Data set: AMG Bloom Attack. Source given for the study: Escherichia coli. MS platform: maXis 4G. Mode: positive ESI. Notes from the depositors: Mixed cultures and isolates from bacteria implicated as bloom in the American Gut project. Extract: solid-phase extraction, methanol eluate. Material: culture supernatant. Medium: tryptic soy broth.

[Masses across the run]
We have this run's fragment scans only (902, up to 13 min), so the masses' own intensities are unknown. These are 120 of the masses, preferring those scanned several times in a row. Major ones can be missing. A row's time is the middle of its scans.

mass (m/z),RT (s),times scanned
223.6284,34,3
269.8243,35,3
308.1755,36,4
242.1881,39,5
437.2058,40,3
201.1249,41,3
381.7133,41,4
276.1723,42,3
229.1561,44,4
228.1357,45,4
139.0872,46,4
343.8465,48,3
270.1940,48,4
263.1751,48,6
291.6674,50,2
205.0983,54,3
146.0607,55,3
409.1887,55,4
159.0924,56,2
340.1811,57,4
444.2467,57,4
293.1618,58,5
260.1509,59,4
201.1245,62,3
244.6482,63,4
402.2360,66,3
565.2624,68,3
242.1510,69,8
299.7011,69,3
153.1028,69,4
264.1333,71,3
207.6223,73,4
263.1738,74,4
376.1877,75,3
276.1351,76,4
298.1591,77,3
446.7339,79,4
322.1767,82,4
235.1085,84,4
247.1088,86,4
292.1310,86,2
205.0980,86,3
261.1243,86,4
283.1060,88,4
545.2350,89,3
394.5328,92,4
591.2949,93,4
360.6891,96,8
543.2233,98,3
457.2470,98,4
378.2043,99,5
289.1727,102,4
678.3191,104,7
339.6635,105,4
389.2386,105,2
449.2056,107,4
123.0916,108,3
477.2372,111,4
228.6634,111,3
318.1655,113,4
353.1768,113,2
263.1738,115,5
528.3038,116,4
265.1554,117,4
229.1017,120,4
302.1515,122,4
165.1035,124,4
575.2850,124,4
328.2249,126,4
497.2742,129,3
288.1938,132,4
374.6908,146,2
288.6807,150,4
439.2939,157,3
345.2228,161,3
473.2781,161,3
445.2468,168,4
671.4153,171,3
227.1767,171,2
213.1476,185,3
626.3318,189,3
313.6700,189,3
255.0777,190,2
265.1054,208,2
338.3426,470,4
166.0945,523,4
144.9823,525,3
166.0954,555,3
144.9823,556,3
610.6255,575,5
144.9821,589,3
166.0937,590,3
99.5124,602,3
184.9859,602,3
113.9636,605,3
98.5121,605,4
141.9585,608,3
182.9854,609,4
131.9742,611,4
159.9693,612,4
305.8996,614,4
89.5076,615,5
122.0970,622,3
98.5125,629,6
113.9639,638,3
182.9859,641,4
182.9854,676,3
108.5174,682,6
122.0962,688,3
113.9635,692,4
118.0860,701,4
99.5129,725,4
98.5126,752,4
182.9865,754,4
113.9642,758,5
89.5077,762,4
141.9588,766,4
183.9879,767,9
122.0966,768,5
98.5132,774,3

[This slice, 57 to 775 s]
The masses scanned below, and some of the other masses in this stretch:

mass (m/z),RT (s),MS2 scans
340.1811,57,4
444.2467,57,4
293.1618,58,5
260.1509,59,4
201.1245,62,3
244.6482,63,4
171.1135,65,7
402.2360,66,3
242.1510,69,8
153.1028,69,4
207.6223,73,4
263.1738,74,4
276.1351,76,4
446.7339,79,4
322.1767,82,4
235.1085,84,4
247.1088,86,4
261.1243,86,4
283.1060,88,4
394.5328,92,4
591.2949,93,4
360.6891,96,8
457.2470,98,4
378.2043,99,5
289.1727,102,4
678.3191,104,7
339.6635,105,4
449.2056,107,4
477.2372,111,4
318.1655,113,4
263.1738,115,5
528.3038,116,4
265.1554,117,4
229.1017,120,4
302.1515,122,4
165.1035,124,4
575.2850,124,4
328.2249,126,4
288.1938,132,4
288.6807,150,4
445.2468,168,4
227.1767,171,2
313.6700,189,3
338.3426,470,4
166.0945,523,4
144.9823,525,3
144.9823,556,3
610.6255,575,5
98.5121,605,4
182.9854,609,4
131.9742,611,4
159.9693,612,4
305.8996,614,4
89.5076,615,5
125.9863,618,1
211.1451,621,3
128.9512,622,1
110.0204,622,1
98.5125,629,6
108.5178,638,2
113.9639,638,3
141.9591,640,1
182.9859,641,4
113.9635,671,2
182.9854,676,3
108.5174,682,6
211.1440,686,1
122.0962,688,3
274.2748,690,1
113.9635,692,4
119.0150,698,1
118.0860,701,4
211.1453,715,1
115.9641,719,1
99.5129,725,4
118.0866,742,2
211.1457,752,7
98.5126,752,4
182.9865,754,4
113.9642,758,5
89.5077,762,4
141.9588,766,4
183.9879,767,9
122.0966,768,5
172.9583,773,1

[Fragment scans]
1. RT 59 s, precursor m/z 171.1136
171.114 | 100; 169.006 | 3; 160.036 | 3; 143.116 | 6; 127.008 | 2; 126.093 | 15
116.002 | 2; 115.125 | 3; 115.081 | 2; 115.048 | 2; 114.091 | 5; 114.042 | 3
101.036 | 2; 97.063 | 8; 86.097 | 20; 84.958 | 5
Ion C8H15N2O2+, likely [M+H]+ of C8H14N2O2; structure open.
Peak formulas, by exact mass:
- 171.114 precursor
- 143.116 C7H15N2O+
- 114.091 C6H12NO+
- 101.036 C3H5N2O2+
- 97.063 C6H9O+
- 86.097 C5H12N+

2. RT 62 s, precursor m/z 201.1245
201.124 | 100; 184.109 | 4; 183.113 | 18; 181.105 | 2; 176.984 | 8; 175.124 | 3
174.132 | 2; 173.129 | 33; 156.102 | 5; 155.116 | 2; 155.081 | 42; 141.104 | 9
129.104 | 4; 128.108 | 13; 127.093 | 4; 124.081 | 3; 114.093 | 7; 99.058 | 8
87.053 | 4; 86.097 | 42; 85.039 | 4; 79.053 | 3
Composition C9H17N2O3+; not identified further.
Peak formulas, by exact mass:
- 201.124 precursor
- 183.113 C9H15N2O2+
- 173.129 C8H17N2O2+
- 156.102 C8H14NO2+
- 155.081 C7H11N2O2+
- 128.108 C7H14NO+
- 114.093 C6H12NO+
- 86.097 C5H12N+
- 85.039 C3H5N2O+
- 79.053 C6H7+

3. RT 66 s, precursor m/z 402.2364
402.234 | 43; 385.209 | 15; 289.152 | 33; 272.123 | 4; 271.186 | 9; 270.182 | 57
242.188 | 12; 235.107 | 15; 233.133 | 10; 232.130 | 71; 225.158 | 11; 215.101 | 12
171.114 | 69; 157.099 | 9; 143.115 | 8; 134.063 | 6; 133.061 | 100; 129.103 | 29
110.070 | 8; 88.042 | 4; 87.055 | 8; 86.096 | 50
Ion C17H32N5O6+, likely [M+H]+ of C17H31N5O6; structure open.
Candidates for C17H31N5O6 [M+H]+, with the chance of each:
- CCC(C)C(N)C(=O)NCC(=O)NC(C(=O)NC(CC(N)=O)C(=O)O)C(C)C (in silico) 7%
- CC(C)CC(N)C(=O)NCC(=O)NC(C(=O)NC(CC(N)=O)C(=O)O)C(C)C (in silico) 5%
- not listed 88%
Peak formulas, by exact mass:
- 402.234 precursor
- 385.209 C17H29N4O6+
- 272.123 C11H18N3O5+
- 270.182 C13H24N3O3+
- 232.130 C9H18N3O4+
- 215.101 C9H15N2O4+
- 171.114 C8H15N2O2+
- 157.099 C12H13+
- 133.061 C4H9N2O3+
- 129.103 C6H13N2O+
- 110.070 C5H8N3+
- 87.055 C3H7N2O+
- 86.096 C5H12N+

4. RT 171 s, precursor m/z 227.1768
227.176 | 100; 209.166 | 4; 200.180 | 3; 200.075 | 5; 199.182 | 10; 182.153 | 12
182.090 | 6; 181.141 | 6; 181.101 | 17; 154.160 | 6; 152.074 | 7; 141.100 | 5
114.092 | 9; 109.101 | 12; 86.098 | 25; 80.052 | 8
Ion formula probably C12H23N2O2+.

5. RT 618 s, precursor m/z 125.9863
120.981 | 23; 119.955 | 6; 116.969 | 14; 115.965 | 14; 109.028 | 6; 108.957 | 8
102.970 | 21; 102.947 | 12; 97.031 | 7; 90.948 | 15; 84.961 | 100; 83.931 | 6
Likely inorganic or metal-containing ion.

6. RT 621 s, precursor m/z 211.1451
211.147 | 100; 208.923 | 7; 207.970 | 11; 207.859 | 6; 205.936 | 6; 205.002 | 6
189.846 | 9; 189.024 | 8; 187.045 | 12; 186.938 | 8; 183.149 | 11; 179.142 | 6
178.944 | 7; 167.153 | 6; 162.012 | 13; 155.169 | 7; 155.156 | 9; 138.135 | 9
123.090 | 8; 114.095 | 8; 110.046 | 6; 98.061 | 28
Mass differences fit CO to 183.149. Low-mass fragments fit 98.061 C5H8NO+. Formula: undetermined. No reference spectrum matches.

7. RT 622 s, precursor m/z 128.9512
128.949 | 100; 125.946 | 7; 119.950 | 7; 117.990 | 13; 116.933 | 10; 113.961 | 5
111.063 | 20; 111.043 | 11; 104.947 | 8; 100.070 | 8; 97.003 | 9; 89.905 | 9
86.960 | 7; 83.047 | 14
Ion formula probably C2H3Cl2O2+. A better scan would help confirm this.

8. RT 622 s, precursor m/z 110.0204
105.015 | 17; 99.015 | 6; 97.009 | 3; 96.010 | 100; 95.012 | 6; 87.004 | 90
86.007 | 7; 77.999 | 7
Likely inorganic or metal-containing ion. A better scan would help confirm this.

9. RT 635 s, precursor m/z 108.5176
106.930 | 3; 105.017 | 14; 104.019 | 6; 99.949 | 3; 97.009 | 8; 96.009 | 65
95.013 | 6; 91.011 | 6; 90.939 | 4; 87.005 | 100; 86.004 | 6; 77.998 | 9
Formula: undetermined. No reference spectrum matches.

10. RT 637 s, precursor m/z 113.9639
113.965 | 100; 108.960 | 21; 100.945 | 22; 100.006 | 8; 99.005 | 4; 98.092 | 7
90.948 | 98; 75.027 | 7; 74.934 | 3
Likely iron adduct ion: FeC2H4NO+.

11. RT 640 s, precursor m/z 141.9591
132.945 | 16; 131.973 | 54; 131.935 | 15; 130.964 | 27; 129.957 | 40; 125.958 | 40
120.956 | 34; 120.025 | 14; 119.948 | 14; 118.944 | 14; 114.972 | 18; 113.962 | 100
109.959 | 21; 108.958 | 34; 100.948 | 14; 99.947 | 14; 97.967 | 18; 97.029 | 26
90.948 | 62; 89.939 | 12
Likely inorganic or metal-containing ion. A better scan would help confirm this.

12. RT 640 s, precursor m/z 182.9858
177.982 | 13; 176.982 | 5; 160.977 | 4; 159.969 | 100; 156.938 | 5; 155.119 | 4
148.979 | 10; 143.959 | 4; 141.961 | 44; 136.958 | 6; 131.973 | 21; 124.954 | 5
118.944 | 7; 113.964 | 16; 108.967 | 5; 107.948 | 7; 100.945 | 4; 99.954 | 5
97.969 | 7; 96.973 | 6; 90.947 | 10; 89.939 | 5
Likely inorganic or metal-containing ion.

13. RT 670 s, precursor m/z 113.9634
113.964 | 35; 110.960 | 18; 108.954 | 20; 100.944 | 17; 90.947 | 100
Likely iron adduct ion: FeC2H4NO+. A better scan would help confirm this.

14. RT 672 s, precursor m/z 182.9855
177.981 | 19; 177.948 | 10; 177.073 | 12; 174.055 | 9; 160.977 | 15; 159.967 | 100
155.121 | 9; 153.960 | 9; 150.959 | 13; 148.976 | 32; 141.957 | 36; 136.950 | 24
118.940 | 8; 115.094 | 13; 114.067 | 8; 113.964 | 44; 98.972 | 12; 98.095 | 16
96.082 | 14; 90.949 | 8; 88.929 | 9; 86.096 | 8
Ion formula probably C9H4NaOS+. A better scan would help confirm this. Some main peaks are unassigned, so the spectrum may be mixed.

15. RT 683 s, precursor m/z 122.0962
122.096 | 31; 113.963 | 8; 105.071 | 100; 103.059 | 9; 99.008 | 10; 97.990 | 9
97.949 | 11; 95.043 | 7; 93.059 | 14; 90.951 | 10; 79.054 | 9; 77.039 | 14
[M+H]+ of C8H11N; best candidate, uncertain: Phenylethylamine, CC(N)c1ccccc1.
Candidates for C8H11N [M+H]+, with the chance of each:
- Phenylethylamine, CC(N)c1ccccc1 52%
- Phenethylamine, NCCc1ccccc1 4%
- 2,5-Xylidine, Cc1ccc(C)c(N)c1 4%
- not listed 40%
Peak formulas, by exact mass:
- 122.096 precursor
- 105.071 C8H9+
- 79.054 C6H7+
- 77.039 C6H5+

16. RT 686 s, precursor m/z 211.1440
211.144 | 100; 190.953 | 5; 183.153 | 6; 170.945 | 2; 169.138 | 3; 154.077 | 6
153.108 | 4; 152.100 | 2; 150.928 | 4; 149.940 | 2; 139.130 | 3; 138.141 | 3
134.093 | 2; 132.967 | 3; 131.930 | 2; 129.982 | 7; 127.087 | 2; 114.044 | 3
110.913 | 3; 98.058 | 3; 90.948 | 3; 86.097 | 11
Ion formula probably C11H19N2O2+.

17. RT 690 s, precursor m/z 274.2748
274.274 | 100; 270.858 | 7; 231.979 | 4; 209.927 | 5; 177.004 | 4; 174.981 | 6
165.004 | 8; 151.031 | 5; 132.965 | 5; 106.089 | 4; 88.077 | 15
Ion formula probably C16H36NO2+.

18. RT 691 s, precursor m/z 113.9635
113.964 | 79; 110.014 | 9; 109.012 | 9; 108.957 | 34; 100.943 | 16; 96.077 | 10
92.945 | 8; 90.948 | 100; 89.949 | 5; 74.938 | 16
Likely inorganic or metal-containing ion.

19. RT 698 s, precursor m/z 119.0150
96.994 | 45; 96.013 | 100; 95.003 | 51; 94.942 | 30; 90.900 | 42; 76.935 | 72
Likely inorganic or metal-containing ion. A better scan would help confirm this.

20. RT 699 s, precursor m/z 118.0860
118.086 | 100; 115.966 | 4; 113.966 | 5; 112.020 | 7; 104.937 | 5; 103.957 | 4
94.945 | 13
Ion formula probably C5H12NO2+.

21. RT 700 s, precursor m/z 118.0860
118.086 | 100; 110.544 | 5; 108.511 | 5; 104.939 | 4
Composition C5H12NO2+; not identified further. A better scan would help confirm this.

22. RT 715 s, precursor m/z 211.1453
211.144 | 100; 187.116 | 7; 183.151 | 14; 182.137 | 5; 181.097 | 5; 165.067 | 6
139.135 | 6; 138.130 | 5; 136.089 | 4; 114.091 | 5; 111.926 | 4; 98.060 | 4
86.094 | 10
Ion C11H19N2O2+, likely [M+H]+ of C11H18N2O2; structure open.

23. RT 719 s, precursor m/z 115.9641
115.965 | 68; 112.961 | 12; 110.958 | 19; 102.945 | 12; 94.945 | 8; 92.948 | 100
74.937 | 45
Likely inorganic or metal-containing ion.

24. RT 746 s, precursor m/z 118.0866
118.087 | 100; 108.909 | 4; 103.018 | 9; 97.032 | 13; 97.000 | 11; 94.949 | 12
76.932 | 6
Ion formula probably C5H12NO2+.

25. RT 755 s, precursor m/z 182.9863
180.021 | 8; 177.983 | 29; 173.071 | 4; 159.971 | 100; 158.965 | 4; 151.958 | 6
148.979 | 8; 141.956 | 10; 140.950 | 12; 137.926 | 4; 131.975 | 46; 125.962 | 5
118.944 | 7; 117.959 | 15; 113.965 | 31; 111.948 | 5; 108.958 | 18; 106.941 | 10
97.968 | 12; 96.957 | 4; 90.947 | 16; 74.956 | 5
Likely inorganic or metal-containing ion. A better scan would help confirm this.

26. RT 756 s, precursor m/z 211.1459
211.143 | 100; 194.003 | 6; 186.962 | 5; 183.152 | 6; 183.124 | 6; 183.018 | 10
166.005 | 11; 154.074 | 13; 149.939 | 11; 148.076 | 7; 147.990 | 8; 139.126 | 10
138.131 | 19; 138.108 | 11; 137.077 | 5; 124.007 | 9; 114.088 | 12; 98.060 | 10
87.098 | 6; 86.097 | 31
Composition C11H19N2O2+; not identified further. A better scan would help confirm this.

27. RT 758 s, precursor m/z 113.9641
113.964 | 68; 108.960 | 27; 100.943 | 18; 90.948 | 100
Likely iron adduct ion: FeC2H4NO+.

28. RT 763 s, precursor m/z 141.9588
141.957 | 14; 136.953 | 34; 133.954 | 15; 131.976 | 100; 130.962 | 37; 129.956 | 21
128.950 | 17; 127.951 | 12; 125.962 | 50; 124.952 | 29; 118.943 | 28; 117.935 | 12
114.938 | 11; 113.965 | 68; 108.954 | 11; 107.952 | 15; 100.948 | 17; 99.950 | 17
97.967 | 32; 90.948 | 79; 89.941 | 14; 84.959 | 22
Likely inorganic or metal-containing ion.

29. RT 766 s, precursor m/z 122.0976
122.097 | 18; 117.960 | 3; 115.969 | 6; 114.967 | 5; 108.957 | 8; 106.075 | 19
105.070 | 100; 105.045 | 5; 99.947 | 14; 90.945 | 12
Composition C8H12N+; not identified further. A better scan would help confirm this.
Peak formulas, by exact mass:
- 122.097 precursor
- 105.070 C8H9+

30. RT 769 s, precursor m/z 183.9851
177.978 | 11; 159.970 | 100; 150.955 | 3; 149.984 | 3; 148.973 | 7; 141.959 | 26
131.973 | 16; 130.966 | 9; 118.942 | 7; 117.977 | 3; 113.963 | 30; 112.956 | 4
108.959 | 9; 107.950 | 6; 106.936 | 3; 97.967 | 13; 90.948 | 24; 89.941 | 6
Likely inorganic or metal-containing ion.

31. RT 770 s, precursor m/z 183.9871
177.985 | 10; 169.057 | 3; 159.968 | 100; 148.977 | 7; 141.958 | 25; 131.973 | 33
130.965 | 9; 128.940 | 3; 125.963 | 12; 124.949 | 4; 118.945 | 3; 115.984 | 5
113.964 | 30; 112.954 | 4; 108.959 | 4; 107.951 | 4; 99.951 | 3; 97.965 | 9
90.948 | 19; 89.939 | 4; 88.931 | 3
Likely inorganic or metal-containing ion.

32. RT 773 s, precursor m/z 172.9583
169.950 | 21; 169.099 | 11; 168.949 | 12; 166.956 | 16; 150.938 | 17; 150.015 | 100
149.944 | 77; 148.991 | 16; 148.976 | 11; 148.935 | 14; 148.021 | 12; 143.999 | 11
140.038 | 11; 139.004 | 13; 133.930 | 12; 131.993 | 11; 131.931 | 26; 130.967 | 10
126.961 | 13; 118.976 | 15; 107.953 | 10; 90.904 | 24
Likely inorganic or metal-containing ion. A better scan would help confirm this.

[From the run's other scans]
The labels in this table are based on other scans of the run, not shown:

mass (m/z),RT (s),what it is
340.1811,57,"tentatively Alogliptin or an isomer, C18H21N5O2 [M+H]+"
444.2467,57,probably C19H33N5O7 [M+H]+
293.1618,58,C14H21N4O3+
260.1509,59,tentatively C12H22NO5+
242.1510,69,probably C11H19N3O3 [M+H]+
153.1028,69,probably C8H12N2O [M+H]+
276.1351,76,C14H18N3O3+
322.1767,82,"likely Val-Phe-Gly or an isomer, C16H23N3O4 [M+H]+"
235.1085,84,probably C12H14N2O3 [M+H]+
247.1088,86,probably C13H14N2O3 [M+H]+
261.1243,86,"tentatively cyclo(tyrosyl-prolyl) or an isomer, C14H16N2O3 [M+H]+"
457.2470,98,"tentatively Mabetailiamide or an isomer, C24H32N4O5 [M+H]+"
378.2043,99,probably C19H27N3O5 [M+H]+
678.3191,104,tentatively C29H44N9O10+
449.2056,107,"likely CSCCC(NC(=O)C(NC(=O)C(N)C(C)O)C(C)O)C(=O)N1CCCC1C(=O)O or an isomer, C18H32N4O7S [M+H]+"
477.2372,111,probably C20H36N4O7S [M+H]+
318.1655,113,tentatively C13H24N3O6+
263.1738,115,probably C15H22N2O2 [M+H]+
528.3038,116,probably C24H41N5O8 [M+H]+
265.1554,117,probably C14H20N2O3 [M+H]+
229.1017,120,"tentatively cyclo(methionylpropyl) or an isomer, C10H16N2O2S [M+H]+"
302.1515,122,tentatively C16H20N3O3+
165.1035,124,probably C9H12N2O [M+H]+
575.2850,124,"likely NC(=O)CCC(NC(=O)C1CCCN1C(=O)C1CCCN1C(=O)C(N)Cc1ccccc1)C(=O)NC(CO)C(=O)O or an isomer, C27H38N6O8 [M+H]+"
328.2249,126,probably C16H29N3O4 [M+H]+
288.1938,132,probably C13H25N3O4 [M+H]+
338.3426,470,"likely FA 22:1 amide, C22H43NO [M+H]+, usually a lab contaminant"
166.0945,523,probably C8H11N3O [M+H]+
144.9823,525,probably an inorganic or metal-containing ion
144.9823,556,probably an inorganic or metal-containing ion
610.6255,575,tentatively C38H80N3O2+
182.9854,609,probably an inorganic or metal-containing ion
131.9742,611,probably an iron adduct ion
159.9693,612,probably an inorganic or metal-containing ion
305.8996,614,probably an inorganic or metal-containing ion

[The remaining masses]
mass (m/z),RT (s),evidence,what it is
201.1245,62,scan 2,C9H17N2O3+
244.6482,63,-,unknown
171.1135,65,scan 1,probably C8H14N2O2 [M+H]+
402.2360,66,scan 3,probably C17H31N5O6 [M+H]+
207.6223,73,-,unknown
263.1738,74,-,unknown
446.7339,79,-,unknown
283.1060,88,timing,probably [M+Na]+ of the molecule that gives 261.1243 (tentatively cyclo(tyrosyl-prolyl) or an isomer)
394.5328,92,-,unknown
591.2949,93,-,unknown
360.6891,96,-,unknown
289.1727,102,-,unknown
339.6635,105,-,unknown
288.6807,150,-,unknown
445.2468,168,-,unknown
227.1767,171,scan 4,tentatively C12H23N2O2+
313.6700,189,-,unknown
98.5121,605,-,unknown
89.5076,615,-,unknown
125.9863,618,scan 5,probably an inorganic or metal-containing ion
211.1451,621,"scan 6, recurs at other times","unknown (perhaps background, or a peak's tail)"
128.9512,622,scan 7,tentatively C2H3Cl2O2+
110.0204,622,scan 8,probably an inorganic or metal-containing ion
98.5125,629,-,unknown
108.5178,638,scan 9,unknown
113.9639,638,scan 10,probably an iron adduct ion
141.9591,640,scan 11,probably an inorganic or metal-containing ion
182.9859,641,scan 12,probably an inorganic or metal-containing ion
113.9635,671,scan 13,probably an iron adduct ion
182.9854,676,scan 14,tentatively C9H4NaOS+ (the spectrum may be mixed)
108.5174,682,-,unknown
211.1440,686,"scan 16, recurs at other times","tentatively C11H19N2O2+ (perhaps background, or a peak's tail)"
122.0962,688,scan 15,"tentatively Phenylethylamine, C8H11N [M+H]+"
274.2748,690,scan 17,tentatively C16H36NO2+
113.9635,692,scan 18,probably an inorganic or metal-containing ion
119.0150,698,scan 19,probably an inorganic or metal-containing ion
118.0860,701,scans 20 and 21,tentatively C5H12NO2+
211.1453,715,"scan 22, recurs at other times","probably C11H18N2O2 [M+H]+ (perhaps background, or a peak's tail)"
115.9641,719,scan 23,probably an inorganic or metal-containing ion
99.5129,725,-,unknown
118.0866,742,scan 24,tentatively C5H12NO2+
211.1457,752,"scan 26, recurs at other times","probably C11H19N2O2+ (perhaps background, or a peak's tail)"
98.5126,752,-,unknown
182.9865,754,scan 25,probably an inorganic or metal-containing ion
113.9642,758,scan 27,probably an iron adduct ion
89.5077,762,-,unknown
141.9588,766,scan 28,probably an inorganic or metal-containing ion
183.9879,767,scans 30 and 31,probably an inorganic or metal-containing ion
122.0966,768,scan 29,probably C8H12N+
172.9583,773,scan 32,probably an inorganic or metal-containing ion

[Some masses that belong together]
- At 86 s, 2 masses probably come from one molecule, tentatively cyclo(tyrosyl-prolyl) or an isomer (C14H16N2O3): 261.1243 [M+H]+ and 283.1060 [M+Na]+.